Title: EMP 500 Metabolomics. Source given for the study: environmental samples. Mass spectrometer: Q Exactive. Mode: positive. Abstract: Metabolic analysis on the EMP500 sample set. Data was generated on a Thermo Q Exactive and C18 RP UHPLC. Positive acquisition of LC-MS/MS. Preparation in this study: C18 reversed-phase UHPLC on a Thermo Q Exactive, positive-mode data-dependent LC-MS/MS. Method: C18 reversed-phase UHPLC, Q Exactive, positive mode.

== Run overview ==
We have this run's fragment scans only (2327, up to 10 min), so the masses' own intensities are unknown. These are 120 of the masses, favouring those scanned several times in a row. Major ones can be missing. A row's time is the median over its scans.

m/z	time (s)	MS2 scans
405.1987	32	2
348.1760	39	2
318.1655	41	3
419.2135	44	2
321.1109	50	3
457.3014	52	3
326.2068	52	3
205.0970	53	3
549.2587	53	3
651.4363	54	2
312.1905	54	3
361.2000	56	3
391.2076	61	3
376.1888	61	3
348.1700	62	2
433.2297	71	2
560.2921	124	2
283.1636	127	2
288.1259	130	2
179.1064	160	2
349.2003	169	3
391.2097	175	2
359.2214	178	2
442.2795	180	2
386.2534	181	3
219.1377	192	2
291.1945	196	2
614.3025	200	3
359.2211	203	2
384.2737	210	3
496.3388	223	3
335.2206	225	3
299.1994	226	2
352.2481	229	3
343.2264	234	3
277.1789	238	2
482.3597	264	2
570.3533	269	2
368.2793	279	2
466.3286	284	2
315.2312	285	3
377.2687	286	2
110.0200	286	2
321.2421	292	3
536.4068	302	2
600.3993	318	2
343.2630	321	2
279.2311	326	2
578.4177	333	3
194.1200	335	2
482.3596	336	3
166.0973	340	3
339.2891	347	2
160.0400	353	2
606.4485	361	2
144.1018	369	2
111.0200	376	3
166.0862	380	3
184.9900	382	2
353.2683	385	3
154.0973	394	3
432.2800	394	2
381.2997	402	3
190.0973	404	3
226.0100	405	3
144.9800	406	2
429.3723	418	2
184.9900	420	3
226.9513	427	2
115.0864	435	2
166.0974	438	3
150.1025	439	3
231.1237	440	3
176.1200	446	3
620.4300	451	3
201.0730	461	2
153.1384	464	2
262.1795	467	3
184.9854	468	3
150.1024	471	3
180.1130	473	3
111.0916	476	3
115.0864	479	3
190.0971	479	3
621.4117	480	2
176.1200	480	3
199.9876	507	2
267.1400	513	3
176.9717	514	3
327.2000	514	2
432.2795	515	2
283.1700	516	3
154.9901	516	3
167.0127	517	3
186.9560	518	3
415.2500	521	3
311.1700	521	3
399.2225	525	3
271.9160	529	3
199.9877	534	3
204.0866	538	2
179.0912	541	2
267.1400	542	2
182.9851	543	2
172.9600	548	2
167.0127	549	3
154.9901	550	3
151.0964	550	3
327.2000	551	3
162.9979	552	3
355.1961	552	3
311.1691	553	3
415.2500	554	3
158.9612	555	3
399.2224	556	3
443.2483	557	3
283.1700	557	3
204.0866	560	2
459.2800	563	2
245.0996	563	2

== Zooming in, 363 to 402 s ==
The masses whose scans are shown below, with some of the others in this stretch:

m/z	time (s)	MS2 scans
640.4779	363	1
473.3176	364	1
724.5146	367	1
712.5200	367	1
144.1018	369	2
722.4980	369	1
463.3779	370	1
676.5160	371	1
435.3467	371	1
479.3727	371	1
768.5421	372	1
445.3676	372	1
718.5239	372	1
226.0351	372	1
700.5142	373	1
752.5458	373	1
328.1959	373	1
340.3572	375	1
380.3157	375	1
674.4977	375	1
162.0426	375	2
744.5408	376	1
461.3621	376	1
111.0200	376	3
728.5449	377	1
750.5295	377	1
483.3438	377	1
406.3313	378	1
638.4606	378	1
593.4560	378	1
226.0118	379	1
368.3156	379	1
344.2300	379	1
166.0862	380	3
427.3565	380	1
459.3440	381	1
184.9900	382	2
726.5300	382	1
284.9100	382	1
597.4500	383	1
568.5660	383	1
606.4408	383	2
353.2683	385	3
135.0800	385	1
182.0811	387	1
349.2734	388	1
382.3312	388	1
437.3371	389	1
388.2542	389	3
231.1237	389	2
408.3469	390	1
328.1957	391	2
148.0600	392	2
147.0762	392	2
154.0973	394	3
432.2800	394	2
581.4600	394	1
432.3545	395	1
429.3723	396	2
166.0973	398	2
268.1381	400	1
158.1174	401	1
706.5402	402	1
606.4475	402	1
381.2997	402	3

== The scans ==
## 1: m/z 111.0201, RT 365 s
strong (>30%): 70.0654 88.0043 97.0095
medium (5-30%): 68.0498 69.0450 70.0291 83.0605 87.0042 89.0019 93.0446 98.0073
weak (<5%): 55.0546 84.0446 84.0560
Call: No confident match or formula.

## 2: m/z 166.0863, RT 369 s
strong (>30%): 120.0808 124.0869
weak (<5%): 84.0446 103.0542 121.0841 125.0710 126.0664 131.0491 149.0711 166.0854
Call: Losses from the precursor: CH2O2 to 120.0808. Tentatively Phenylalanine, NC(Cc1ccccc1)C(=O)O (C9H11NO2, [M+H]+). (p = 0.54). Class: Carboxylic acids and derivatives.
Structure candidates for C9H11NO2 [M+H]+, most likely first:
- Phenylalanine, NC(Cc1ccccc1)C(=O)O: 54%
- something else: 46%

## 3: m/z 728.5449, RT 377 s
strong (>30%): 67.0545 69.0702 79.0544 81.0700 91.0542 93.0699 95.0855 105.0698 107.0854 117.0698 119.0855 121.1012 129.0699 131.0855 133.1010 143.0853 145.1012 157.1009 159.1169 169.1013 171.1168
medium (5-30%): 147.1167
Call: Best ion formula, uncertain: C44H74NO7+. (p = 0.53)

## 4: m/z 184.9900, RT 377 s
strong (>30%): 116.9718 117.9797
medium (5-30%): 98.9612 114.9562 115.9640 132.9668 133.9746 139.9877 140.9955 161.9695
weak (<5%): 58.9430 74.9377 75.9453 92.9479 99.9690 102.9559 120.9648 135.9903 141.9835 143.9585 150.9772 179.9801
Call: Reads as inorganic or metal-containing ion. (p = 0.80)

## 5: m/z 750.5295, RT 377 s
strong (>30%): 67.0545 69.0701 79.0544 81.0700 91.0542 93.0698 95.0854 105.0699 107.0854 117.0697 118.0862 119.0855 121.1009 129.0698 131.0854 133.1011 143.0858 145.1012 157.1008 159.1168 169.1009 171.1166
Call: Small ions: 145.1012 C11H13+, 131.0854 C10H11+, 117.0697 C9H9+, 93.0698 C7H9+, 91.0542 C7H7+. Commonly read as 91.0542 (benzyl or tropylium), though other structures fit. Formula candidates: C46H72NO7+ 0.42; C39H77NO10P+ 0.12.

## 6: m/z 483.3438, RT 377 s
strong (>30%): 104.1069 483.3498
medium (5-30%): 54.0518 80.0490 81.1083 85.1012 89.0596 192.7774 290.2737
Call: Best ion formula, uncertain: C29H48NaO4+. This ion alone may not settle the call. Much of the strong signal is not assigned to this ion.

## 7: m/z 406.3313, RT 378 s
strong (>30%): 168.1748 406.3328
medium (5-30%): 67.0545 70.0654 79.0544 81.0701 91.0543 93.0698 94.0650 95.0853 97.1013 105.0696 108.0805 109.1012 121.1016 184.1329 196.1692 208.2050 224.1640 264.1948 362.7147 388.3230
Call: The ion is C25H44NO3+. (p = 0.96)

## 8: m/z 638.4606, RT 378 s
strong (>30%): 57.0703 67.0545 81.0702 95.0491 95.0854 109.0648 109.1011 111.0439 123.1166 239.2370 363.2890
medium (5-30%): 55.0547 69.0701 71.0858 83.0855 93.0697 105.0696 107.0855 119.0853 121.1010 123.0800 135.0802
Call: Assigned ions: 123.1166 C9H15+, 111.0439 C6H7O2+. Ion C36H64NO8+, likely [M+NH4]+ of C36H60O8; structure open. (p = 0.81)

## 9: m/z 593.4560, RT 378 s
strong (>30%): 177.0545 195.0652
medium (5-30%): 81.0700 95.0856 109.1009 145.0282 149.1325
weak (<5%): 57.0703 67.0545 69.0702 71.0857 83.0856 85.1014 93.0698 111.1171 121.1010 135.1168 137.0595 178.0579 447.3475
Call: The ion is C39H61O4+. (p = 0.99) Class: Steroids and steroid derivatives.

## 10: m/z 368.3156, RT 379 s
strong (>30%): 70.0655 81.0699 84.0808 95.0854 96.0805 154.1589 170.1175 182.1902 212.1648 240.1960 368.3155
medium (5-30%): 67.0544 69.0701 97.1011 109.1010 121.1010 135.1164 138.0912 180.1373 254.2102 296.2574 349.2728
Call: Ion C22H42NO3+, likely [M+H]+ of C22H41NO3; structure open. (p = 0.82)

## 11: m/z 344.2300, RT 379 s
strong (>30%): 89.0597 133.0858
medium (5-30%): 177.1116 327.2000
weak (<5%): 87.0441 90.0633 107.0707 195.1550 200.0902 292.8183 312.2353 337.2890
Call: Small ions: 133.0858 C6H13O3+, 89.0597 C4H9O2+. Commonly read as 133.0858 (polyethylene glycol unit), 89.0597 (polyethylene glycol unit), though other structures fit.

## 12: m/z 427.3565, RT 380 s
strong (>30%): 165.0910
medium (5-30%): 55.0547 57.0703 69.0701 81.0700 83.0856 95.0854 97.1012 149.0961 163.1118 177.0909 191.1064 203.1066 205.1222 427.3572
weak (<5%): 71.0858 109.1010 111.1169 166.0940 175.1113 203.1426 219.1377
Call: Assigned ions: 165.0910 C10H13O2+, 83.0856 C6H11+, 69.0701 C5H9+. Ion C29H47O2+, likely [M+H]+ of C29H46O2; structure open. (p = 0.84). Class: Prenol lipids.
Structure candidates for C29H46O2 [M+H]+, most likely first:
- CC(C)=CCCC(C)=CCCC(C)CCCC1(C)CCc2c(C)c(O)c(C)c(C)c2O1: 49%
- something else: 51%

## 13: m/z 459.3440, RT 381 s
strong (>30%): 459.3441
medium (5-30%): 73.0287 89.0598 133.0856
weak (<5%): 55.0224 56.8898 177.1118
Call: Small ions: 89.0598 C4H9O2+, 73.0287 C3H5O2+. Commonly read as 89.0598 (polyethylene glycol unit), though other structures fit.

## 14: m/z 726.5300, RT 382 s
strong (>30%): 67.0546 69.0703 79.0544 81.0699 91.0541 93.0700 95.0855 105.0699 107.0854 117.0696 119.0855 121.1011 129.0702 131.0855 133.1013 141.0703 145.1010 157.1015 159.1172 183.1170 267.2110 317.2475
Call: Small ions: 131.0855 C10H11+, 105.0699 C8H9+, 91.0541 C7H7+, 81.0699 C6H9+, 67.0546 C5H7+. Commonly read as 91.0541 (benzyl or tropylium), though other structures fit. Formula candidates: C44H72NO7+ 0.77. Top candidate: [M+H]+ of C44H71NO7.

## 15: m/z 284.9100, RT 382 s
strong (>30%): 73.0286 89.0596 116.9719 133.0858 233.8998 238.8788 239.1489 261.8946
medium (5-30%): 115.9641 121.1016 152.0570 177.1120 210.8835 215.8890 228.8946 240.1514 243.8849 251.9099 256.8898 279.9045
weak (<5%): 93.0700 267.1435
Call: Reads as inorganic or metal-containing ion. (p = 0.80)

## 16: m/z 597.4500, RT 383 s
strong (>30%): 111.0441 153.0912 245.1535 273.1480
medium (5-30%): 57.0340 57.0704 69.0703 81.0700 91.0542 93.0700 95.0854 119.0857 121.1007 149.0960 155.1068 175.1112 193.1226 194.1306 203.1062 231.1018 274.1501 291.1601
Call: Formula candidates: C38H61O5+ 0.81. If C38H61O5+: fragments: 273.1480 C17H21O3+, 245.1535 C16H21O2+, 231.1018 C14H15O3+, 153.0912 C9H13O2+, 149.0960 C10H13O+, 111.0441 C6H7O2+.

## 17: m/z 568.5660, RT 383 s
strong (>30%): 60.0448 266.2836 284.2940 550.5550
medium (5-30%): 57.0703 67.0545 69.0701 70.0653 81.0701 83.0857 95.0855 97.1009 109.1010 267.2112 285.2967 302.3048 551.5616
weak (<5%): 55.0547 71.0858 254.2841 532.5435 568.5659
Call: Losses: H2O (water) to 550.5550. C36H73NO3, [M+H]+: Cer 36:0;O2 or an isomer (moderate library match). Compound class: ceramide.

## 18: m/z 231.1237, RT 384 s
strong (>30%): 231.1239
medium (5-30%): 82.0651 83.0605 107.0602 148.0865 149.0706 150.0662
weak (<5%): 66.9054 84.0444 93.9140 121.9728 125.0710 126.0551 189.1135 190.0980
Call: Ion C12H15N4O+, likely [M+H]+ of C12H14N4O; structure open. (p = 0.86)

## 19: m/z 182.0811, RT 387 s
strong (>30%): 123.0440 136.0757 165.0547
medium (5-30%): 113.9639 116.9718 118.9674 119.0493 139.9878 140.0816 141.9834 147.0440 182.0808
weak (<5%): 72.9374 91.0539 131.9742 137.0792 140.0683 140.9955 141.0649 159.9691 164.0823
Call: Losses from the precursor: NH3 to 165.0547, H2O + NH3 to 147.0440, CH2O2 to 136.0757. Best ion formula, uncertain: C9H12NO3+. Possibly formed in the source. (p = 0.80)

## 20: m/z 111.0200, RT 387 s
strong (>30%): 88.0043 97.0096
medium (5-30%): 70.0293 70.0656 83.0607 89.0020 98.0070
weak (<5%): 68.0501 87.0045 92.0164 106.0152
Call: No confident match or formula.

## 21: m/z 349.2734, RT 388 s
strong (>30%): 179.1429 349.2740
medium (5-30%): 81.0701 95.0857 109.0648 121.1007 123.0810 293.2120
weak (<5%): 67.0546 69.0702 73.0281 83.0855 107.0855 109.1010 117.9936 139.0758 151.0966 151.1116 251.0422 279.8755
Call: Peaks explained: 293.2120 C18H29O3+, 179.1429 C12H19O+, 123.0810 C8H11O+, 121.1007 C9H13+, 95.0857 C7H11+, 81.0701 C6H9+. The ion is C22H37O3+. (p = 0.97)

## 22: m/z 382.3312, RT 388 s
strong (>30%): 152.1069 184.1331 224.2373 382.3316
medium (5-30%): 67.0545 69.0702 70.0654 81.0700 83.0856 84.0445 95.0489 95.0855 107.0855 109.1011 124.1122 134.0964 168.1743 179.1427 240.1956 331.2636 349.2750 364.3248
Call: Assigned ions: 224.2373 C15H30N+, 184.1331 C10H18NO2+, 152.1069 C9H14NO+, 134.0964 C9H12N+, 109.1011 C8H13+, 70.0654 C4H8N+. Ion C23H44NO3+, likely [M+H]+ of C23H43NO3; structure open. (p = 0.76)

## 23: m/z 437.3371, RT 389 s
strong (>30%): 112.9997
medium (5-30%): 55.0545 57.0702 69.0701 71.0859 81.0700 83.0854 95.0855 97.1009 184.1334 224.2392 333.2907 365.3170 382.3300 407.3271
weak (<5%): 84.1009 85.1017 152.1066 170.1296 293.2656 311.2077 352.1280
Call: Losses from the precursor: CH2O to 407.3271. Small ions: 97.1009 C7H13+, 95.0855 C7H11+, 83.0854 C6H11+, 69.0701 C5H9+, 55.0545 C4H7+.

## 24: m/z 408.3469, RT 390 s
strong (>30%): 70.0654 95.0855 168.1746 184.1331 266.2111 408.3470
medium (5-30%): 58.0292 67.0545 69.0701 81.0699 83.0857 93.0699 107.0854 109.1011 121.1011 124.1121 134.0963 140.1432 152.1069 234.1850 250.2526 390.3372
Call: Ion C25H46NO3+, likely [M+H]+ of C25H45NO3; structure open. (p = 0.82)

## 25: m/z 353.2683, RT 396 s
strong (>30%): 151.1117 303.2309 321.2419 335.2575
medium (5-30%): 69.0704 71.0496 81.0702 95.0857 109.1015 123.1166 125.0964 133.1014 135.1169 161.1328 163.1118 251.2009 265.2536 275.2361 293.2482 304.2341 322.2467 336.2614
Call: The ion is C21H37O4+. (p = 0.99)

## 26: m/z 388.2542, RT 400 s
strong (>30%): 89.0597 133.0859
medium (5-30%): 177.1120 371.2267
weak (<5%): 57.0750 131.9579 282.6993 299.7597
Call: Assigned product ions: 133.0859 C6H13O3+, 89.0597 C4H9O2+. C16H34O9, seen as [M+NH4]+; assigned to Octaethylene glycol, OCCOCCOCCOCCOCCOCCOCCOCCO. (p = 0.90). Class: Organooxygen compounds.
Structure candidates for C16H34O9 [M+NH4]+, most likely first:
- Octaethylene glycol, OCCOCCOCCOCCOCCOCCOCCOCCO: 90%
- something else: 10%

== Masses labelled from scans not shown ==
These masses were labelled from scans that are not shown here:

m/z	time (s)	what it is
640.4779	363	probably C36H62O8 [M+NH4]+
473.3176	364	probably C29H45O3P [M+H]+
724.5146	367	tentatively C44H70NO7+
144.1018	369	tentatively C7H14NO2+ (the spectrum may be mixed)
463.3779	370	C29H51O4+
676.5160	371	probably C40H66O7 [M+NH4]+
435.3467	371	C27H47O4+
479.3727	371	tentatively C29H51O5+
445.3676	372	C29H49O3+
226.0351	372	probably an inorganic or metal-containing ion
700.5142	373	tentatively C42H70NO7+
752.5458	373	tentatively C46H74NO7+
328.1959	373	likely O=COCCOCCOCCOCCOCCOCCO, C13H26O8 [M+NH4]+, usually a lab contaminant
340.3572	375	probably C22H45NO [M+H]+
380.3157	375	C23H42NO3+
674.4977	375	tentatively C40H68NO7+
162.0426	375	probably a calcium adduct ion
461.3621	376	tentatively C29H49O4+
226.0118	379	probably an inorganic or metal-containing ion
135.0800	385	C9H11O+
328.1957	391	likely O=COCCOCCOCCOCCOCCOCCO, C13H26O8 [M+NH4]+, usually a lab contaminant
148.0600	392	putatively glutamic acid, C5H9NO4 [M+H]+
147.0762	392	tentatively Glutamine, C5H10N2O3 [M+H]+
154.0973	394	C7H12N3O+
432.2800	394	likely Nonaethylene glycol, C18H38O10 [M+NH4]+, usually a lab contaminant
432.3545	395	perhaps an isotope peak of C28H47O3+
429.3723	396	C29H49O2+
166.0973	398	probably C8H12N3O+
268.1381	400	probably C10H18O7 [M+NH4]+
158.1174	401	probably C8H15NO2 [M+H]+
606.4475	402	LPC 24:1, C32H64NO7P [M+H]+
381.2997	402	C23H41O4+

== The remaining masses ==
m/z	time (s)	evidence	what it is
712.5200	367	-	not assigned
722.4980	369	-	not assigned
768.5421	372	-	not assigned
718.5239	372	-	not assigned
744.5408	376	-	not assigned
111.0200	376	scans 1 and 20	not assigned
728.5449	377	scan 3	tentatively C44H74NO7+
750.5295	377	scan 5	not assigned
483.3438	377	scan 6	tentatively C29H48NaO4+ (the spectrum may be mixed)
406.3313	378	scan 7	C25H44NO3+
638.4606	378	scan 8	probably C36H60O8 [M+NH4]+
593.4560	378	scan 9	C39H61O4+
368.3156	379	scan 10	probably C22H41NO3 [M+H]+
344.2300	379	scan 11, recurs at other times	not assigned (perhaps background, or a peak's tail)
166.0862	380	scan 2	tentatively Phenylalanine, C9H11NO2 [M+H]+
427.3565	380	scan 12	probably C29H46O2 [M+H]+
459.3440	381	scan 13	not assigned
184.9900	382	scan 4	probably an inorganic or metal-containing ion
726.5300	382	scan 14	not assigned
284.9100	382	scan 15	probably an inorganic or metal-containing ion
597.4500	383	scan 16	not assigned
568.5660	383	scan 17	tentatively Cer 36:0;O2 or an isomer, C36H73NO3 [M+H]+
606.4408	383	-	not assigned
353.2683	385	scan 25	C21H37O4+
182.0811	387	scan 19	tentatively C9H12NO3+
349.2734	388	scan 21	C22H37O3+
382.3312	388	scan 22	probably C23H43NO3 [M+H]+
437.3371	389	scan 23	not assigned
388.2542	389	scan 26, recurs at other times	Octaethylene glycol, C16H34O9 [M+NH4]+, usually a lab contaminant (perhaps background, or a peak's tail)
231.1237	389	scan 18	probably C12H14N4O [M+H]+
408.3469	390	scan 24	probably C25H45NO3 [M+H]+
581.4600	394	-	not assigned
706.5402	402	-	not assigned